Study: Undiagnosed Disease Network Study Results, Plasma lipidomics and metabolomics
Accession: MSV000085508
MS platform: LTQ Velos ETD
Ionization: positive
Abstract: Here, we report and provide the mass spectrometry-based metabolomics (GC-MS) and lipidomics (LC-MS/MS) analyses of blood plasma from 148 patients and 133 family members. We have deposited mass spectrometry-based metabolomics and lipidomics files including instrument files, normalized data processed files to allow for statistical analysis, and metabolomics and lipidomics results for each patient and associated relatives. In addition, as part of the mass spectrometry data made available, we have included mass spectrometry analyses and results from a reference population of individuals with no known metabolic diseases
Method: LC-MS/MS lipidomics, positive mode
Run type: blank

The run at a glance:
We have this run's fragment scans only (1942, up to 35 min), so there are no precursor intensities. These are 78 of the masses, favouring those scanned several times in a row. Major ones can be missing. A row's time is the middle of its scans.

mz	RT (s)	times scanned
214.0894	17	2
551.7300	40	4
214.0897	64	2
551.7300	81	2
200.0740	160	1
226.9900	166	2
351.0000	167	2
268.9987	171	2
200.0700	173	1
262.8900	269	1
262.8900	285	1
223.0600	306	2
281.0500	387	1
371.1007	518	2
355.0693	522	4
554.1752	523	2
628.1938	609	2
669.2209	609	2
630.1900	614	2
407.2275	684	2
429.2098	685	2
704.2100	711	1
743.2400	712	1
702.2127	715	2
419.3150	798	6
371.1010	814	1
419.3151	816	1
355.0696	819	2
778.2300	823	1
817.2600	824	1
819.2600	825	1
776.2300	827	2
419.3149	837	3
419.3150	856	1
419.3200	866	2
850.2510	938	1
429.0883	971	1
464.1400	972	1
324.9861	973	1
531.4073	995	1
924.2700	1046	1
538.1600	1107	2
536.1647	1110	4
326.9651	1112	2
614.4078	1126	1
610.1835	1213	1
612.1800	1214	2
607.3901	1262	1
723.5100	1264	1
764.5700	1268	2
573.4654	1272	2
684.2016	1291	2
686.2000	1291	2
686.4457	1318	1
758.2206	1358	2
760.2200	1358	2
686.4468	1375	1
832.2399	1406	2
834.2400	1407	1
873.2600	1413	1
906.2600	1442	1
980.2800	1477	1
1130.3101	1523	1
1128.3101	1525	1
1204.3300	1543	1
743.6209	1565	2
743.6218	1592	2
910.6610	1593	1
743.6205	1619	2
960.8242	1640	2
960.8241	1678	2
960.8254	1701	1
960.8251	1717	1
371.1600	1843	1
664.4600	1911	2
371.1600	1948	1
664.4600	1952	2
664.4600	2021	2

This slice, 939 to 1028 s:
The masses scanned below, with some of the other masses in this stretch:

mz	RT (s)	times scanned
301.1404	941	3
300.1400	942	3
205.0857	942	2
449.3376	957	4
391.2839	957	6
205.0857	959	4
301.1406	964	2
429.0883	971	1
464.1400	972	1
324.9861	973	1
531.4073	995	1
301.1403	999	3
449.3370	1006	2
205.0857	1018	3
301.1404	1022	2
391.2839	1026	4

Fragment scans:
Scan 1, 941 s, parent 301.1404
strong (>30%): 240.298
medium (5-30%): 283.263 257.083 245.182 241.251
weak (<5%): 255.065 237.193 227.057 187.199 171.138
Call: Tentative composition C16H22NaO4+. A better scan would help confirm this.

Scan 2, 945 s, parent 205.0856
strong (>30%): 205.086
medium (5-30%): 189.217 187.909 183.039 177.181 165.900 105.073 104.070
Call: Tentative composition C12H13O3+. A better scan would help confirm this.

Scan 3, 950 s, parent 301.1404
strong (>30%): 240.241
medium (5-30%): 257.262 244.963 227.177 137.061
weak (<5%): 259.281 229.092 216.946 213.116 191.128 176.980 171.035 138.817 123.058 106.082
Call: Tentative composition C16H22NaO4+. A better scan would help confirm this.

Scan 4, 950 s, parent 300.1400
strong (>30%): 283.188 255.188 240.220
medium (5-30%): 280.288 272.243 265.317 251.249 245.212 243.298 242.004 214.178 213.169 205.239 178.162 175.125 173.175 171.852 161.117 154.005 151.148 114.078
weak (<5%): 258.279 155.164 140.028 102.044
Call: No confident formula. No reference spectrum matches.

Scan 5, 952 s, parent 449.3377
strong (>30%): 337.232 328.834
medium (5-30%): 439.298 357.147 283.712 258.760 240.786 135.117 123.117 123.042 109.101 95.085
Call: Low-mass fragments fit 135.117 C10H15+, 123.117 C9H15+, 109.101 C8H13+, 95.085 C7H11+. No confident formula. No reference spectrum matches.

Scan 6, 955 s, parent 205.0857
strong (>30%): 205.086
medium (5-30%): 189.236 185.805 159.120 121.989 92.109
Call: Tentative composition C12H13O3+. A better scan would help confirm this.

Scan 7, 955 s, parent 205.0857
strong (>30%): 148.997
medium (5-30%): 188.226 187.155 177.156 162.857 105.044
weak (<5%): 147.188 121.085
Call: Tentative composition C12H13O3+. A better scan would help confirm this. Some main peaks are unassigned, so the spectrum may be mixed.

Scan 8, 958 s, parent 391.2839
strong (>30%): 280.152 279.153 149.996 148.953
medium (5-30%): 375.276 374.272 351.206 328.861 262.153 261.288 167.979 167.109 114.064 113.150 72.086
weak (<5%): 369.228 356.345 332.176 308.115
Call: Tentative composition C24H39O4+. A better scan would help confirm this. Some main peaks are unassigned, so the spectrum may be mixed.

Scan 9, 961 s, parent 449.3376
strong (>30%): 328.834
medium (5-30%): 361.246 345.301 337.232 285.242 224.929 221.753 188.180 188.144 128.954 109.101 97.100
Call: Low-mass fragments fit 109.101 C8H13+, 97.100 C7H13+. No confident formula. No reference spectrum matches.

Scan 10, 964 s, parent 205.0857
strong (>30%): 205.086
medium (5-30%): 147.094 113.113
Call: Tentative composition C12H13O3+. A better scan would help confirm this.

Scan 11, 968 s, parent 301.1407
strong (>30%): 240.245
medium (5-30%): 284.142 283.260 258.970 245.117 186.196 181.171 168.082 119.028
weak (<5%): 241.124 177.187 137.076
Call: The ion is C16H22NaO4+. Another ion of the same compound would help confirm this.

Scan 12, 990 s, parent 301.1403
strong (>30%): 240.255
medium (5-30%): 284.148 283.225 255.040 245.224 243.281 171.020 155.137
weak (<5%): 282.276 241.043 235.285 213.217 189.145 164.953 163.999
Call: The ion is C16H22NaO4+. Another ion of the same compound would help confirm this.

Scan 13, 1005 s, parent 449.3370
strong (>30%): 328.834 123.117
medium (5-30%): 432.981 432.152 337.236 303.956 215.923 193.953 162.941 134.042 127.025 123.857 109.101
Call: Low-mass fragments fit 123.117 C9H15+, 109.101 C8H13+. No confident formula. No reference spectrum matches.

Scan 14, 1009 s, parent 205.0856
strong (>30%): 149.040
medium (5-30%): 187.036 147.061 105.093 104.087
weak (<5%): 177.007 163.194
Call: Tentative composition C12H13O3+. A better scan would help confirm this. Some main peaks are unassigned, so the spectrum may be mixed.

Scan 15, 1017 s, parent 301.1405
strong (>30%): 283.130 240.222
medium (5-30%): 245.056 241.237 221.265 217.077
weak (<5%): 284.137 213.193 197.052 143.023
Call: The ion is C16H22NaO4+. Another ion of the same compound would help confirm this.

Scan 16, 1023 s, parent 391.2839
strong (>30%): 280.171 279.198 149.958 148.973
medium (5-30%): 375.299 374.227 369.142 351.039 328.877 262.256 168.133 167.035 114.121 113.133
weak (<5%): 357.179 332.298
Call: Tentative composition C24H39O4+. Some main peaks are unassigned, so the spectrum may be mixed.

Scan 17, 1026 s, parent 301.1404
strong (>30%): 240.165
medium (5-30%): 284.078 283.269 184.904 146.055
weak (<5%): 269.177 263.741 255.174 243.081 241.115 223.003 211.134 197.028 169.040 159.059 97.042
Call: The ion is C16H22NaO4+. Another ion of the same compound would help confirm this.

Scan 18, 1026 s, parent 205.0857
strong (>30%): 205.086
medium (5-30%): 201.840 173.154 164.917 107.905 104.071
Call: Tentative composition C12H13O3+. A better scan would help confirm this.

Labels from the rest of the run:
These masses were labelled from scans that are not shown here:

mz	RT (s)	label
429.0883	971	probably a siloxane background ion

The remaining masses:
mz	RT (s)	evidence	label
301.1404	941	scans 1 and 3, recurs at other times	tentatively C16H22NaO4+ (perhaps background, or a peak's tail)
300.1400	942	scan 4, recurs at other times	unlabelled (perhaps background, or a peak's tail)
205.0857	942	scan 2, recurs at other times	tentatively C12H13O3+ (perhaps background, or a peak's tail)
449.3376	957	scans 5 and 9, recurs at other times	unlabelled (perhaps background, or a peak's tail)
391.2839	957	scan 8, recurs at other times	tentatively C24H39O4+ (the spectrum may be mixed) (perhaps background, or a peak's tail)
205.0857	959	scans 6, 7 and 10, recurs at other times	tentatively C12H13O3+ (perhaps background, or a peak's tail)
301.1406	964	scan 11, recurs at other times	probably C16H22NaO4+ (perhaps background, or a peak's tail)
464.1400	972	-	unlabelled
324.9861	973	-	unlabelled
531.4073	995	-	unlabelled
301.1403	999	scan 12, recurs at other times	probably C16H22NaO4+ (perhaps background, or a peak's tail)
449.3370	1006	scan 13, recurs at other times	unlabelled (perhaps background, or a peak's tail)
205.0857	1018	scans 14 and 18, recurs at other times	tentatively C12H13O3+ (the spectrum may be mixed) (perhaps background, or a peak's tail)
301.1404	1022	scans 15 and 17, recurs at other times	probably C16H22NaO4+ (perhaps background, or a peak's tail)
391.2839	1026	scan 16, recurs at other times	tentatively C24H39O4+ (the spectrum may be mixed) (perhaps background, or a peak's tail)